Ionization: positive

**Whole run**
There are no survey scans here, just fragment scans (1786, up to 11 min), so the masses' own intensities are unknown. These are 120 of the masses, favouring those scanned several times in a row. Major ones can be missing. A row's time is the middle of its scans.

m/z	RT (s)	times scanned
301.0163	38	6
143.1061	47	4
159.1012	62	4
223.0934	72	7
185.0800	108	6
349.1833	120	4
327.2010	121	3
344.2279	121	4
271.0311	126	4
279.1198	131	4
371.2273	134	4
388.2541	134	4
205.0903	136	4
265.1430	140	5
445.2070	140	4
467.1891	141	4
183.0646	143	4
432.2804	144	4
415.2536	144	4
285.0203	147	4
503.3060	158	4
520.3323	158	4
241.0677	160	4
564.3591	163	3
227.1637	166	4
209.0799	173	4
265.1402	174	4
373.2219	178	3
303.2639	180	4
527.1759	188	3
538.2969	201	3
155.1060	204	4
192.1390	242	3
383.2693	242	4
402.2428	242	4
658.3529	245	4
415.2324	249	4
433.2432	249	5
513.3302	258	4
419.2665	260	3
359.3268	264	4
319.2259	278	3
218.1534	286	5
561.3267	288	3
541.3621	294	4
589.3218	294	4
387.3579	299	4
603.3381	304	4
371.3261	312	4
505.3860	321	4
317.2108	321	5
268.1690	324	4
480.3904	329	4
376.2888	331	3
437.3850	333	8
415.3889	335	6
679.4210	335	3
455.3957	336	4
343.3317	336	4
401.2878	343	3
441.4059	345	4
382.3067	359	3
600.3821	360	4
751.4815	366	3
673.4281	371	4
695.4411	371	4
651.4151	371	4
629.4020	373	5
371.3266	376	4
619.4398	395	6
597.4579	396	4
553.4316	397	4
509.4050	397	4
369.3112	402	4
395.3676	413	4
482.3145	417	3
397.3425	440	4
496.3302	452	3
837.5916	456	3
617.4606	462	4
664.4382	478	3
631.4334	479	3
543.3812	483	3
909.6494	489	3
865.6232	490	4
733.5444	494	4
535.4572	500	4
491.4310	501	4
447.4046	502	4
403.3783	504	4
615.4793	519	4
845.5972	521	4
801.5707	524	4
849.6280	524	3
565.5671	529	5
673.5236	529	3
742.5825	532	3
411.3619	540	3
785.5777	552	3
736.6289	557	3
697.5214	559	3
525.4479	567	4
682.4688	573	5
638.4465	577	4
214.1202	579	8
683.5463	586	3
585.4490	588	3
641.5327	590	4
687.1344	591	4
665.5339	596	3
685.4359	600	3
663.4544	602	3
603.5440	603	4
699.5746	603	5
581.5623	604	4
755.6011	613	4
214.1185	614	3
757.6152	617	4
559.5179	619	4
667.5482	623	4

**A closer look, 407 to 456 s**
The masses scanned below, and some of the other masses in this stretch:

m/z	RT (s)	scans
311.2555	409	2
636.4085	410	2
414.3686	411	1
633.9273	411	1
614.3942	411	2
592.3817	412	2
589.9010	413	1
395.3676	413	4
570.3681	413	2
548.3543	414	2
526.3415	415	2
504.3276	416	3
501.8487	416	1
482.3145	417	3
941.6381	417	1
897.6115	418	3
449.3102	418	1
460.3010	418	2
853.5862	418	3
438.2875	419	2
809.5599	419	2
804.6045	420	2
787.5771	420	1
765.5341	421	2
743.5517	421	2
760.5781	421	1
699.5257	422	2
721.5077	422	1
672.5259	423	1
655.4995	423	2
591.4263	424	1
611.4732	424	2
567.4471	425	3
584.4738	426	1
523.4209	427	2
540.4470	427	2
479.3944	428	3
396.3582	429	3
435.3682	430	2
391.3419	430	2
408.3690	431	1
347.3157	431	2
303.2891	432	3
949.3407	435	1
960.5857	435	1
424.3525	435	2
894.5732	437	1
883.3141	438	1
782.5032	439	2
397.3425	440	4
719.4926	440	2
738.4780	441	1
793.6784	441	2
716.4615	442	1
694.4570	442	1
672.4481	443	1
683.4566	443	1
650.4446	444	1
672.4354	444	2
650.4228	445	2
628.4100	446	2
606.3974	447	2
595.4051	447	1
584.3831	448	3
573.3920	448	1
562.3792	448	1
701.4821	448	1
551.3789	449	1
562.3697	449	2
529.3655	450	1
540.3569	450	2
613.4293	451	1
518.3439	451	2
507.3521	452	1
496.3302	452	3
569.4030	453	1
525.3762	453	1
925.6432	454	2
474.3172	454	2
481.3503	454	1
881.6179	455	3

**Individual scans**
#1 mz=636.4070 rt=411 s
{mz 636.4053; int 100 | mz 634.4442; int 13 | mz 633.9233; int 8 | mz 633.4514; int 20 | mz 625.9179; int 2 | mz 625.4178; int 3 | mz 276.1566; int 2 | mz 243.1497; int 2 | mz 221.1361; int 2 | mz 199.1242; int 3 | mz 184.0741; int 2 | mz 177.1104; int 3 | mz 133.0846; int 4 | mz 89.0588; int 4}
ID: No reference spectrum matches. No formula scored well. By mass alone: 89.0588 C4H9O2+. Possible markers: 89.0588 (polyethylene glycol unit).

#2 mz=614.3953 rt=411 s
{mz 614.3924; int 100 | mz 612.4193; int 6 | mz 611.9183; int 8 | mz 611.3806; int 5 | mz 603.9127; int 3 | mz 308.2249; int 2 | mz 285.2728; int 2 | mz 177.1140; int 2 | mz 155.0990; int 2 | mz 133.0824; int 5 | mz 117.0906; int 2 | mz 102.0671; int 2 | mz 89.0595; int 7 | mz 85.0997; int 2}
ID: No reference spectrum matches. No formula scored well. By mass alone: 117.0906 C6H13O2+, 89.0595 C4H9O2+. Possible markers: 89.0595 (polyethylene glycol unit).

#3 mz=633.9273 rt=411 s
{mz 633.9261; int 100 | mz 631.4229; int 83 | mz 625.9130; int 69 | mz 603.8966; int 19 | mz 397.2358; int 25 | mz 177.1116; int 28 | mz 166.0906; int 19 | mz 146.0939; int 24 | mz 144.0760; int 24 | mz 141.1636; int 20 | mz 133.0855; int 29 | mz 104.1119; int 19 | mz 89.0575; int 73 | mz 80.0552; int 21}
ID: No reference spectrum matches. No formula scored well. By mass alone: 144.0760 C5H10N3O2+, 141.1636 C10H21+, 133.0855 C6H13O3+. Possible markers: 133.0855 (polyethylene glycol unit).

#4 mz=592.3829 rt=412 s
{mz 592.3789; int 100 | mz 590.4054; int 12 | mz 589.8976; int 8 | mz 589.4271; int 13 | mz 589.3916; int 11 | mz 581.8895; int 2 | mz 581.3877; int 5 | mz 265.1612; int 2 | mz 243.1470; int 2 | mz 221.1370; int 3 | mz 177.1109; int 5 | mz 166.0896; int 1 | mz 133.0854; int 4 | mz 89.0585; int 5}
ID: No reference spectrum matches. No formula scored well. By mass alone: 133.0854 C6H13O3+, 89.0585 C4H9O2+. Possible markers: 133.0854 (polyethylene glycol unit), 89.0585 (polyethylene glycol unit).

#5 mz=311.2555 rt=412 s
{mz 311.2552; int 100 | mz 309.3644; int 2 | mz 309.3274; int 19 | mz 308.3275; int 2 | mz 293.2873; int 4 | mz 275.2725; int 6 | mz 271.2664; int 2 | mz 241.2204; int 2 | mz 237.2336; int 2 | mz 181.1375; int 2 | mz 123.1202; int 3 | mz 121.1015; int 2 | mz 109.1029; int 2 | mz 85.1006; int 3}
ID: Composition C17H36NaO3+; not identified further. This ion alone may not settle the call.

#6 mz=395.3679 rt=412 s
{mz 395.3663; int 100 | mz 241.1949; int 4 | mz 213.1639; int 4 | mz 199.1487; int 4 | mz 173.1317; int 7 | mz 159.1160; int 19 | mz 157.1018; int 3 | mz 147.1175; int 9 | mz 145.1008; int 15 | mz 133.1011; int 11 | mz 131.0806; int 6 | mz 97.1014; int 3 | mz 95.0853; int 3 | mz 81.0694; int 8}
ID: Tentative composition C29H47+. (p = 0.88). Likely class: Steroids and steroid derivatives.
Ranked candidates:
  Ikshusterol, CCC(CCC(C)C1CCC2C3C(O)C=C4CC(O)CCC4(C)C3CCC12C)C(C)C as [M+H-2H2O]+: 19%
  Stigmast-4-ene-3,6-diol, CCC(CCC(C)C1CCC2C3CC(O)C4=CC(O)CCC4(C)C3CCC12C)C(C)C as [M+H-2H2O]+: 4%
  CCC(CCC(C)C1CCC2C3C=CC4=CC=CCC4(C)C3CCC12C)C(C)C as [M+H]+: 4%
  not listed: 73%
Fragment ions:
  81.0694 C6H9+
  95.0853 C7H11+
  97.1014 C7H13+
  133.1011 C10H13+
  145.1008 C11H13+
  159.1160 C12H15+
  173.1317 C13H17+
  241.1949 C18H25+ (loss of C11H22)
  395.3663 precursor

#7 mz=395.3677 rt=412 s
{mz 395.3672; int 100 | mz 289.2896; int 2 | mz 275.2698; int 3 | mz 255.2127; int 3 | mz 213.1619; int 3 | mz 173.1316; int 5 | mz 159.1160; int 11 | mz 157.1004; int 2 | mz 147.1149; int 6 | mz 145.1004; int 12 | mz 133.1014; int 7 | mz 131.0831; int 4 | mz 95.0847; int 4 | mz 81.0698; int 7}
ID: Tentative composition C29H47+. (p = 0.88). Likely class: Steroids and steroid derivatives.
Ranked candidates:
  Ikshusterol, CCC(CCC(C)C1CCC2C3C(O)C=C4CC(O)CCC4(C)C3CCC12C)C(C)C as [M+H-2H2O]+: 19%
  Stigmast-4-ene-3,6-diol, CCC(CCC(C)C1CCC2C3CC(O)C4=CC(O)CCC4(C)C3CCC12C)C(C)C as [M+H-2H2O]+: 4%
  CCC(CCC(C)C1CCC2C3C=CC4=CC=CCC4(C)C3CCC12C)C(C)C as [M+H]+: 4%
  not listed: 73%
Fragment ions:
  81.0698 C6H9+
  95.0847 C7H11+
  133.1014 C10H13+
  145.1004 C11H13+
  157.1004 C12H13+
  159.1160 C12H15+
  173.1316 C13H17+
  213.1619 C16H21+ (loss of C13H26)
  395.3672 precursor

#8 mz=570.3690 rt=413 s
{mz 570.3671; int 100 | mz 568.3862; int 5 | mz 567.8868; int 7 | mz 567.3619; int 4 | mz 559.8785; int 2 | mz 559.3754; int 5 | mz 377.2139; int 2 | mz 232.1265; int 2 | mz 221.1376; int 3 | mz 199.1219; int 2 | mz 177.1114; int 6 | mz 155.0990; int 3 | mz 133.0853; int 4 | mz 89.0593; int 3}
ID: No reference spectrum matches. No formula scored well. By mass alone: 133.0853 C6H13O3+, 89.0593 C4H9O2+. Possible markers: 133.0853 (polyethylene glycol unit), 89.0593 (polyethylene glycol unit).

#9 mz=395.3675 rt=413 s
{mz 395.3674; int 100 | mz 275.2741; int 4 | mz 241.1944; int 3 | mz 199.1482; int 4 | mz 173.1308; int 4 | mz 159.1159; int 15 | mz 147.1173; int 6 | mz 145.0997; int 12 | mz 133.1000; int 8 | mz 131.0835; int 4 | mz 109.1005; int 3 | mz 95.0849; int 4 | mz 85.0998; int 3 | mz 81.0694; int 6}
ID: Tentative composition C29H47+. (p = 0.88). Likely class: Steroids and steroid derivatives.
Ranked candidates:
  Ikshusterol, CCC(CCC(C)C1CCC2C3C(O)C=C4CC(O)CCC4(C)C3CCC12C)C(C)C as [M+H-2H2O]+: 19%
  Stigmast-4-ene-3,6-diol, CCC(CCC(C)C1CCC2C3CC(O)C4=CC(O)CCC4(C)C3CCC12C)C(C)C as [M+H-2H2O]+: 4%
  CCC(CCC(C)C1CCC2C3C=CC4=CC=CCC4(C)C3CCC12C)C(C)C as [M+H]+: 4%
  not listed: 73%
Fragment ions:
  81.0694 C6H9+
  85.0998 C6H13+
  95.0849 C7H11+
  109.1005 C8H13+
  133.1000 C10H13+
  145.0997 C11H13+
  159.1159 C12H15+
  173.1308 C13H17+
  241.1944 C18H25+ (loss of C11H22)
  395.3674 precursor

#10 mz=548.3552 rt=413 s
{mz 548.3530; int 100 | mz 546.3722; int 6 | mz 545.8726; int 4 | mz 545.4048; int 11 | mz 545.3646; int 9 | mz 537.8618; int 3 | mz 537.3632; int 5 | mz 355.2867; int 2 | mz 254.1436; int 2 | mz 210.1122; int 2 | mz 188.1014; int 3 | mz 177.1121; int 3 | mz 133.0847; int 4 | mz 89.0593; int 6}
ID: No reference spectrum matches. No formula scored well. By mass alone: 89.0593 C4H9O2+. Possible markers: 89.0593 (polyethylene glycol unit).

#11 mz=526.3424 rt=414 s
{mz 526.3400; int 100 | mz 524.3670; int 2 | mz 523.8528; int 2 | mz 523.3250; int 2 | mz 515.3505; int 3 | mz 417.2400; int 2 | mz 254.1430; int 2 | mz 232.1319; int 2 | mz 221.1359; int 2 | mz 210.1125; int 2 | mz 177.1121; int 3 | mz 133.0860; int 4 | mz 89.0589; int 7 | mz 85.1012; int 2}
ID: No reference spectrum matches. No formula scored well. By mass alone: 89.0589 C4H9O2+, 85.1012 C6H13+. Possible markers: 89.0589 (polyethylene glycol unit).

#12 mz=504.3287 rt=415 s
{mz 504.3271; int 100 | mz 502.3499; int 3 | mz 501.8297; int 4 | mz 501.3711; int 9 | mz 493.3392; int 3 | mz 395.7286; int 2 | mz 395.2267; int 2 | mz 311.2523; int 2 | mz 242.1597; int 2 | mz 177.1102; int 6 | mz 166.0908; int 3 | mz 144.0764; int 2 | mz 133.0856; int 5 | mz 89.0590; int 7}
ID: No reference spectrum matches. No formula scored well. By mass alone: 133.0856 C6H13O3+, 89.0590 C4H9O2+. Possible markers: 133.0856 (polyethylene glycol unit), 89.0590 (polyethylene glycol unit).

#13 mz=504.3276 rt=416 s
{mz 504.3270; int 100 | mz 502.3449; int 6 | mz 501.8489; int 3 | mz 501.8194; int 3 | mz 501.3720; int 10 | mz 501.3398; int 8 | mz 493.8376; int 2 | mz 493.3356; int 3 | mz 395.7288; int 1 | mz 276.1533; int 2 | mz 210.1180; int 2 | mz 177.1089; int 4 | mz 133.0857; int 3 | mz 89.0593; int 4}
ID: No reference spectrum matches. No formula scored well. By mass alone: 133.0857 C6H13O3+, 89.0593 C4H9O2+. Possible markers: 133.0857 (polyethylene glycol unit), 89.0593 (polyethylene glycol unit).

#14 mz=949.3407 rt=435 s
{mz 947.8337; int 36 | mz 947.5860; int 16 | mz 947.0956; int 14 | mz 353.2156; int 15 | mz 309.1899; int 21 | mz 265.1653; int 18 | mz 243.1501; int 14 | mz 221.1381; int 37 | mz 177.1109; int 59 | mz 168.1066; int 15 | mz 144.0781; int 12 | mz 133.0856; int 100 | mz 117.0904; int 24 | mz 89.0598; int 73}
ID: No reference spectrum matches. No formula scored well. By mass alone: 133.0856 C6H13O3+, 117.0904 C6H13O2+, 89.0598 C4H9O2+. Possible markers: 133.0856 (polyethylene glycol unit), 89.0598 (polyethylene glycol unit).

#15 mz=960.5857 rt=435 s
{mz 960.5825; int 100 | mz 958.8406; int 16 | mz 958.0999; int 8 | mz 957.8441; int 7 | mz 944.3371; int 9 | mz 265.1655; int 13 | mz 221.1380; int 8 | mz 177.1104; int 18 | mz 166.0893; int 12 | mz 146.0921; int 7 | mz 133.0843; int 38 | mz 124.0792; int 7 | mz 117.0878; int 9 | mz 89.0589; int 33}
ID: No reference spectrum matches. No formula scored well. By mass alone: 89.0589 C4H9O2+. Possible markers: 89.0589 (polyethylene glycol unit).

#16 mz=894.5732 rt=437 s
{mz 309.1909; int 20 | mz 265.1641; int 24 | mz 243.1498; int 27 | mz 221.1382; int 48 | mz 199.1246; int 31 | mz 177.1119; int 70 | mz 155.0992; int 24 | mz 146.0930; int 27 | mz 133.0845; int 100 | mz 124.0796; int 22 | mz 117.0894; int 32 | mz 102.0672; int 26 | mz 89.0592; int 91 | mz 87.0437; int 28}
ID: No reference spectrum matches. No formula scored well. By mass alone: 89.0592 C4H9O2+, 87.0437 C4H7O2+. Possible markers: 89.0592 (polyethylene glycol unit).

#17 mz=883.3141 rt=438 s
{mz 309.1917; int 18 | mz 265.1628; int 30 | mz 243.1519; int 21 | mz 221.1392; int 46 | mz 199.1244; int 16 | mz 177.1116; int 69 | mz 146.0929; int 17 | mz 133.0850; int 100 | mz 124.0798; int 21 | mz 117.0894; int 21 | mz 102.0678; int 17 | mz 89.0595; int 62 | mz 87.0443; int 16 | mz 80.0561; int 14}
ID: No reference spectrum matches. No formula scored well. By mass alone: 89.0595 C4H9O2+, 87.0443 C4H7O2+. Possible markers: 89.0595 (polyethylene glycol unit).

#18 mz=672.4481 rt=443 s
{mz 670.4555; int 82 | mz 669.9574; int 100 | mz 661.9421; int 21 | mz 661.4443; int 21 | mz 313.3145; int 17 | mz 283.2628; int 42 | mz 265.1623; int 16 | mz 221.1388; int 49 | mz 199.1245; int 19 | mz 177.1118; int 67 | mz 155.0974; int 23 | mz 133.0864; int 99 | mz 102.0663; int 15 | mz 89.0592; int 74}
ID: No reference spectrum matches. No formula scored well. By mass alone: 89.0592 C4H9O2+. Possible markers: 89.0592 (polyethylene glycol unit).

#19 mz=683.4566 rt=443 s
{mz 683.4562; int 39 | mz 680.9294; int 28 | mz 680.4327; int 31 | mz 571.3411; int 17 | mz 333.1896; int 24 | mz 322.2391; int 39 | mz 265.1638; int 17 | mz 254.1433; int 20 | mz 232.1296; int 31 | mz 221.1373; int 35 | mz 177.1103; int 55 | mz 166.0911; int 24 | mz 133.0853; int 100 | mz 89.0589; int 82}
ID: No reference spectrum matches. No formula scored well. By mass alone: 133.0853 C6H13O3+, 89.0589 C4H9O2+. Possible markers: 133.0853 (polyethylene glycol unit), 89.0589 (polyethylene glycol unit).

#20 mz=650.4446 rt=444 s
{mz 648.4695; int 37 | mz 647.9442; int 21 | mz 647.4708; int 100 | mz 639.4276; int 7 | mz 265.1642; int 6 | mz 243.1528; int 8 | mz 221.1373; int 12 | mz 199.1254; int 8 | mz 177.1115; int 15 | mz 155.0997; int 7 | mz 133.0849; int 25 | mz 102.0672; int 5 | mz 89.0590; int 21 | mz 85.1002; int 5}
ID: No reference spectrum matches. No formula scored well. By mass alone: 89.0590 C4H9O2+, 85.1002 C6H13+. Possible markers: 89.0590 (polyethylene glycol unit).

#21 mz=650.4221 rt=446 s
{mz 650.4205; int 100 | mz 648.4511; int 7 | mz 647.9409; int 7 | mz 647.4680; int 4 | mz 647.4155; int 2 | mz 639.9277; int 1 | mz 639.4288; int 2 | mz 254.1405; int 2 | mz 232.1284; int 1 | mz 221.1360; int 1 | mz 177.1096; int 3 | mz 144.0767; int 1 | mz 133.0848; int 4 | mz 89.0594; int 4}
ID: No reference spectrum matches. No formula scored well. By mass alone: 89.0594 C4H9O2+. Possible markers: 89.0594 (polyethylene glycol unit).

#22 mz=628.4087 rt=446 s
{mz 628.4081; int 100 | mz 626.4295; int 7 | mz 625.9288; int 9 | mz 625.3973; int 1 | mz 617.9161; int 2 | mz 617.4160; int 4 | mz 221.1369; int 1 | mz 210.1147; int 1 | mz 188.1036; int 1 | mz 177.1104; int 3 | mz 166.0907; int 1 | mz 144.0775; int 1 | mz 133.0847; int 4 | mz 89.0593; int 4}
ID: Tentative composition C30H62NO10S+. A better scan would help confirm this.

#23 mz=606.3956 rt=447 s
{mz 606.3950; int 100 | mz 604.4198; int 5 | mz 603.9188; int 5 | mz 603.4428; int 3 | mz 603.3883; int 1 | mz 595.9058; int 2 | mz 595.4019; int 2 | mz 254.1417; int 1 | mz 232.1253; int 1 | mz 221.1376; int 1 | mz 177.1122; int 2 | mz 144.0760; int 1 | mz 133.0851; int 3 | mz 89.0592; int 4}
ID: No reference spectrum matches. No formula scored well. By mass alone: 144.0760 C5H10N3O2+, 133.0851 C6H13O3+, 89.0592 C4H9O2+. Possible markers: 133.0851 (polyethylene glycol unit), 89.0592 (polyethylene glycol unit).

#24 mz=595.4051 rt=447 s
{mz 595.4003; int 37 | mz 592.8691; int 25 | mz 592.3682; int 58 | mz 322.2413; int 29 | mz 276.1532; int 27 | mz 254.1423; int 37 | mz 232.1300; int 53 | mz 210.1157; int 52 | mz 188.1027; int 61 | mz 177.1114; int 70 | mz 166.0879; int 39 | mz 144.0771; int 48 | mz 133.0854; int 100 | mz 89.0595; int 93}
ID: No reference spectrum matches. No formula scored well. By mass alone: 133.0854 C6H13O3+, 89.0595 C4H9O2+. Possible markers: 133.0854 (polyethylene glycol unit), 89.0595 (polyethylene glycol unit).

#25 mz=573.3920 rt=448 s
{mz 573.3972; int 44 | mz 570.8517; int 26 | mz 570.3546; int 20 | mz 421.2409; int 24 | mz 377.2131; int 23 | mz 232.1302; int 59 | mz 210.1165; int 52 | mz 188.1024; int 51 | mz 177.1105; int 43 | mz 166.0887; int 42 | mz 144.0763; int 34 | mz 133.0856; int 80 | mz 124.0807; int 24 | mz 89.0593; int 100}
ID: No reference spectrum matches. No formula scored well. By mass alone: 133.0856 C6H13O3+, 89.0593 C4H9O2+. Possible markers: 133.0856 (polyethylene glycol unit), 89.0593 (polyethylene glycol unit).

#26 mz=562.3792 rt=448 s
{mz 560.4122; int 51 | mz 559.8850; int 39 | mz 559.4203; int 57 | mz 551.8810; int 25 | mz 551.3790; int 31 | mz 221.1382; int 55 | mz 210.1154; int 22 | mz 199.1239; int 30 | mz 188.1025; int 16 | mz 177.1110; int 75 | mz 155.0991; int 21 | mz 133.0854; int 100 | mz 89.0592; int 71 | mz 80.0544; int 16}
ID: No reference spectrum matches. No formula scored well. By mass alone: 133.0854 C6H13O3+, 89.0592 C4H9O2+. Possible markers: 133.0854 (polyethylene glycol unit), 89.0592 (polyethylene glycol unit).

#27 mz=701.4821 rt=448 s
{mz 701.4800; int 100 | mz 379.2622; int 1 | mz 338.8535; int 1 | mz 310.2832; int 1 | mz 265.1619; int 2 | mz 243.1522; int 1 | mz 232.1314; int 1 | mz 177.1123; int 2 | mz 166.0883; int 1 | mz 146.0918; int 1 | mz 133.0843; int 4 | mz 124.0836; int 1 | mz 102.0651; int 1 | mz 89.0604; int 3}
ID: Tentative composition C36H70NaO11+. A better scan would help confirm this.

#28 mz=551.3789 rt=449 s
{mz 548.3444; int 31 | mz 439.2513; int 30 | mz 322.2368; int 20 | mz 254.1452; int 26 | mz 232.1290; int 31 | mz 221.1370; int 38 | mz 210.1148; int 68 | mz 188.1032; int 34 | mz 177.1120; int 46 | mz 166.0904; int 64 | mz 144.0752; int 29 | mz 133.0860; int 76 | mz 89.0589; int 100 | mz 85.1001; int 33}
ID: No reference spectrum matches. No formula scored well. By mass alone: 89.0589 C4H9O2+, 85.1001 C6H13+. Possible markers: 89.0589 (polyethylene glycol unit).

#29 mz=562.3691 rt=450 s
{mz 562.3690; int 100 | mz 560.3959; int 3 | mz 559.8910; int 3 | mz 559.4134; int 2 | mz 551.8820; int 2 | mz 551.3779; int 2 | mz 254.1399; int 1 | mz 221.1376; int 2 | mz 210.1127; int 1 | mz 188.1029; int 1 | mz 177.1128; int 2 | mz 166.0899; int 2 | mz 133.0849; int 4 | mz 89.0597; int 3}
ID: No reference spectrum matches. No formula scored well. By mass alone: 89.0597 C4H9O2+. Possible markers: 89.0597 (polyethylene glycol unit).

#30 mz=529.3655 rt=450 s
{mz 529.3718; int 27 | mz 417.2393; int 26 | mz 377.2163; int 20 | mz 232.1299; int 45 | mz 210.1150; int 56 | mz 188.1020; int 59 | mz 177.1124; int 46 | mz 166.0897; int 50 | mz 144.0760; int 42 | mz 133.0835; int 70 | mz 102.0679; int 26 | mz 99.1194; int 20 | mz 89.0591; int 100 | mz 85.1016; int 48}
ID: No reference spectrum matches. No formula scored well. By mass alone: 144.0760 C5H10N3O2+, 89.0591 C4H9O2+. Possible markers: 89.0591 (polyethylene glycol unit).

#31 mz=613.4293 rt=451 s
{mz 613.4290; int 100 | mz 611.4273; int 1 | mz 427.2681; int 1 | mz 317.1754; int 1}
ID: Tentative composition C32H62NaO9+. A better scan would help confirm this.

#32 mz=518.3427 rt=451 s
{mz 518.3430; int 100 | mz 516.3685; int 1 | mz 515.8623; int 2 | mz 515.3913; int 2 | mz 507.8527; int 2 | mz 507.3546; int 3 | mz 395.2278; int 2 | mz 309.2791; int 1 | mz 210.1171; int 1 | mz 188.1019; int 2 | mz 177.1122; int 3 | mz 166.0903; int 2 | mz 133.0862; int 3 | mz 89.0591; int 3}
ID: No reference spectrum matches. No formula scored well. By mass alone: 89.0591 C4H9O2+. Possible markers: 89.0591 (polyethylene glycol unit).

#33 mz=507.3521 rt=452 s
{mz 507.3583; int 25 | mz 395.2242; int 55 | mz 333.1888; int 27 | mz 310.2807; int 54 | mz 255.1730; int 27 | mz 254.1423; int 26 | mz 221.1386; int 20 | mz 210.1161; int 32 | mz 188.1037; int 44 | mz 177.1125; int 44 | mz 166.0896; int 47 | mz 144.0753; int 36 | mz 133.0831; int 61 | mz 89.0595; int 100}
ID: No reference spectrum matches. No formula scored well. By mass alone: 144.0753 C5H10N3O2+, 89.0595 C4H9O2+. Possible markers: 89.0595 (polyethylene glycol unit).

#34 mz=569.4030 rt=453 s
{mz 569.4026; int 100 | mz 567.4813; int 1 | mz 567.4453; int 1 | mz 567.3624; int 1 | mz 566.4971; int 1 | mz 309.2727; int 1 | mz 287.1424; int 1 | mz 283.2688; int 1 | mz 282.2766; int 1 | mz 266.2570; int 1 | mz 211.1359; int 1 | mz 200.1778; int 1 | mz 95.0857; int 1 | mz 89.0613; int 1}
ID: Tentative composition C30H58NaO8+. A better scan would help confirm this.

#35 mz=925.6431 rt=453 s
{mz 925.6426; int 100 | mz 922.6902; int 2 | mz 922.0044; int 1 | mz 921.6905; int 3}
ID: Tentative composition C46H94NaO16+. This ion alone may not settle the call.

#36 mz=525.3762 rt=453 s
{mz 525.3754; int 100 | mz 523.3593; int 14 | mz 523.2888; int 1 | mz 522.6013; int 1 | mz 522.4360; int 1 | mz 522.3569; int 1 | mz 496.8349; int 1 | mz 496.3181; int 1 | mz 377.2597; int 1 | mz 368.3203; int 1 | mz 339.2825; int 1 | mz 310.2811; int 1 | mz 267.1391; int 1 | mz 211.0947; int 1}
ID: Tentative composition C28H54NaO7+. A better scan would help confirm this.

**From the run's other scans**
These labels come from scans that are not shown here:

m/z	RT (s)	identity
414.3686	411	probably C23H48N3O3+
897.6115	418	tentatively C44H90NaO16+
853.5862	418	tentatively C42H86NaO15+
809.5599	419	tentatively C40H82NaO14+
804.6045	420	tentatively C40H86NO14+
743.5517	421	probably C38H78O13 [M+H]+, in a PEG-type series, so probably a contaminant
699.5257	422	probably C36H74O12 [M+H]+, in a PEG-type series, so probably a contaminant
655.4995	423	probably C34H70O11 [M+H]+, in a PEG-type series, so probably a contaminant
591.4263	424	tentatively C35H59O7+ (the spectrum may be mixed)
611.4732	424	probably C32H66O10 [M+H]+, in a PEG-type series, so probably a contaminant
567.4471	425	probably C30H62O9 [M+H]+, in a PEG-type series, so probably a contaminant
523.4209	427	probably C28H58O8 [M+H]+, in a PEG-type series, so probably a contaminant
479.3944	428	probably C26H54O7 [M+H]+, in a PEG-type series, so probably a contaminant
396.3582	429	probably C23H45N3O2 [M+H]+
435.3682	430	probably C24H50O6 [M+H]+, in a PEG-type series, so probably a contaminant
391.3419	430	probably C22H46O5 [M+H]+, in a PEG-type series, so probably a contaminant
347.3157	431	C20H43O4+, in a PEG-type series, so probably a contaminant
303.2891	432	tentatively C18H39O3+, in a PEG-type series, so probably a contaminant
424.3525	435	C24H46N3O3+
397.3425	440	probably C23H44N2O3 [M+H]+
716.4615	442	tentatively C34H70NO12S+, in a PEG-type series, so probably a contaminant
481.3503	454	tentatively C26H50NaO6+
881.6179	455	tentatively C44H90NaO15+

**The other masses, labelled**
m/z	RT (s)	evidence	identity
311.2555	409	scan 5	probably C17H36NaO3+
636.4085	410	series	likely an ethoxylated polymer, one of a series with steps of C2H4O
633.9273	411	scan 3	unassigned
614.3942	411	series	likely an ethoxylated polymer, one of a series with steps of C2H4O
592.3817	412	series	likely an ethoxylated polymer, one of a series with steps of C2H4O
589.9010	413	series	likely an ethoxylated polymer, one of a series with steps of C2H4O
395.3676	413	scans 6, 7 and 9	tentatively C29H47+
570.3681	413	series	likely an ethoxylated polymer, one of a series with steps of C2H4O
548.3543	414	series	likely an ethoxylated polymer, one of a series with steps of C2H4O
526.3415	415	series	likely an ethoxylated polymer, one of a series with steps of C2H4O
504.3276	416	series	likely an ethoxylated polymer, one of a series with steps of C2H4O
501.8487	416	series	likely an ethoxylated polymer, one of a series with steps of C2H4O
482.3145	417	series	likely an ethoxylated polymer, one of a series with steps of C2H4O
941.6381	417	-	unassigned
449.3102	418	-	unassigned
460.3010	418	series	likely an ethoxylated polymer, one of a series with steps of C2H4O
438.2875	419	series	likely an ethoxylated polymer, one of a series with steps of C2H4O
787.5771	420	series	likely an ethoxylated polymer, one of a series with steps of C2H4O
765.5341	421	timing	probably [M+Na]+ of the molecule that gives 743.5517 (C38H78O13), in a PEG-type series, so probably a contaminant
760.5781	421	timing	probably [M+NH4]+ of the molecule that gives 743.5517 (C38H78O13), in a PEG-type series, so probably a contaminant
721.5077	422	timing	probably [M+Na]+ of the molecule that gives 699.5257 (C36H74O12), in a PEG-type series, so probably a contaminant
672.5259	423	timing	probably [M+NH4]+ of the molecule that gives 655.4995 (C34H70O11), in a PEG-type series, so probably a contaminant
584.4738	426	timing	probably [M+NH4]+ of the molecule that gives 567.4471 (C30H62O9), in a PEG-type series, so probably a contaminant
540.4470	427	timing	probably [M+NH4]+ of the molecule that gives 523.4209 (C28H58O8), in a PEG-type series, so probably a contaminant
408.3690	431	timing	probably [M+NH4]+ of the molecule that gives 391.3419 (C22H46O5), in a PEG-type series, so probably a contaminant
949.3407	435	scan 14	unassigned
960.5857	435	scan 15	unassigned
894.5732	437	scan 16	unassigned
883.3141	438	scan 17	unassigned
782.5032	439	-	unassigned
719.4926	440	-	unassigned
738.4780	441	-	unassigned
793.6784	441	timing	probably [2M+H]+ of the molecule that gives 397.3425 (C23H44N2O3)
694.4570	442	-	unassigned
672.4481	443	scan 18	unassigned
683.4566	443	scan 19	unassigned
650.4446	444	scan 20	unassigned
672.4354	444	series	likely an ethoxylated polymer, one of a series with steps of C2H4O
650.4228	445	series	likely an ethoxylated polymer, one of a series with steps of C2H4O
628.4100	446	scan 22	tentatively C30H62NO10S+, in a PEG-type series, so probably a contaminant
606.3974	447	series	likely an ethoxylated polymer, one of a series with steps of C2H4O
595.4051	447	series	likely an ethoxylated polymer, one of a series with steps of C2H4O
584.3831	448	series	likely an ethoxylated polymer, one of a series with steps of C2H4O
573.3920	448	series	likely an ethoxylated polymer, one of a series with steps of C2H4O
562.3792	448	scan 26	unassigned
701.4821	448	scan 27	tentatively C36H70NaO11+
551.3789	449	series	likely an ethoxylated polymer, one of a series with steps of C2H4O
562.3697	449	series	likely an ethoxylated polymer, one of a series with steps of C2H4O
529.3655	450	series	likely an ethoxylated polymer, one of a series with steps of C2H4O
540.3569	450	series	likely an ethoxylated polymer, one of a series with steps of C2H4O
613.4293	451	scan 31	tentatively C32H62NaO9+
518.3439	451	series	likely an ethoxylated polymer, one of a series with steps of C2H4O
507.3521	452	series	likely an ethoxylated polymer, one of a series with steps of C2H4O
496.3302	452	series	likely an ethoxylated polymer, one of a series with steps of C2H4O
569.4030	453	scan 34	tentatively C30H58NaO8+
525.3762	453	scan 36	tentatively C28H54NaO7+
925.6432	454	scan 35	tentatively C46H94NaO16+
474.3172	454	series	likely an ethoxylated polymer, one of a series with steps of C2H4O

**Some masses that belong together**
- At 421 s, 3 masses probably come from one molecule, C38H78O13, in a PEG-type series, so probably a contaminant: 743.5517 [M+H]+, 765.5341 [M+Na]+ and 760.5781 [M+NH4]+.
- At 422 s, 2 masses probably come from one molecule, C36H74O12, in a PEG-type series, so probably a contaminant: 699.5257 [M+H]+ and 721.5077 [M+Na]+.
- At 423 s, 2 masses probably come from one molecule, C34H70O11, in a PEG-type series, so probably a contaminant: 655.4995 [M+H]+ and 672.5259 [M+NH4]+.
- At 425 s, 2 masses probably come from one molecule, C30H62O9, in a PEG-type series, so probably a contaminant: 567.4471 [M+H]+ and 584.4738 [M+NH4]+.
- At 427 s, 2 masses probably come from one molecule, C28H58O8, in a PEG-type series, so probably a contaminant: 523.4209 [M+H]+ and 540.4470 [M+NH4]+.
- At 430 s, 2 masses probably come from one molecule, C22H46O5, in a PEG-type series, so probably a contaminant: 391.3419 [M+H]+ and 408.3690 [M+NH4]+.
- At 440 s, 2 masses probably come from one molecule, C23H44N2O3: 397.3425 [M+H]+ and 793.6784 [2M+H]+.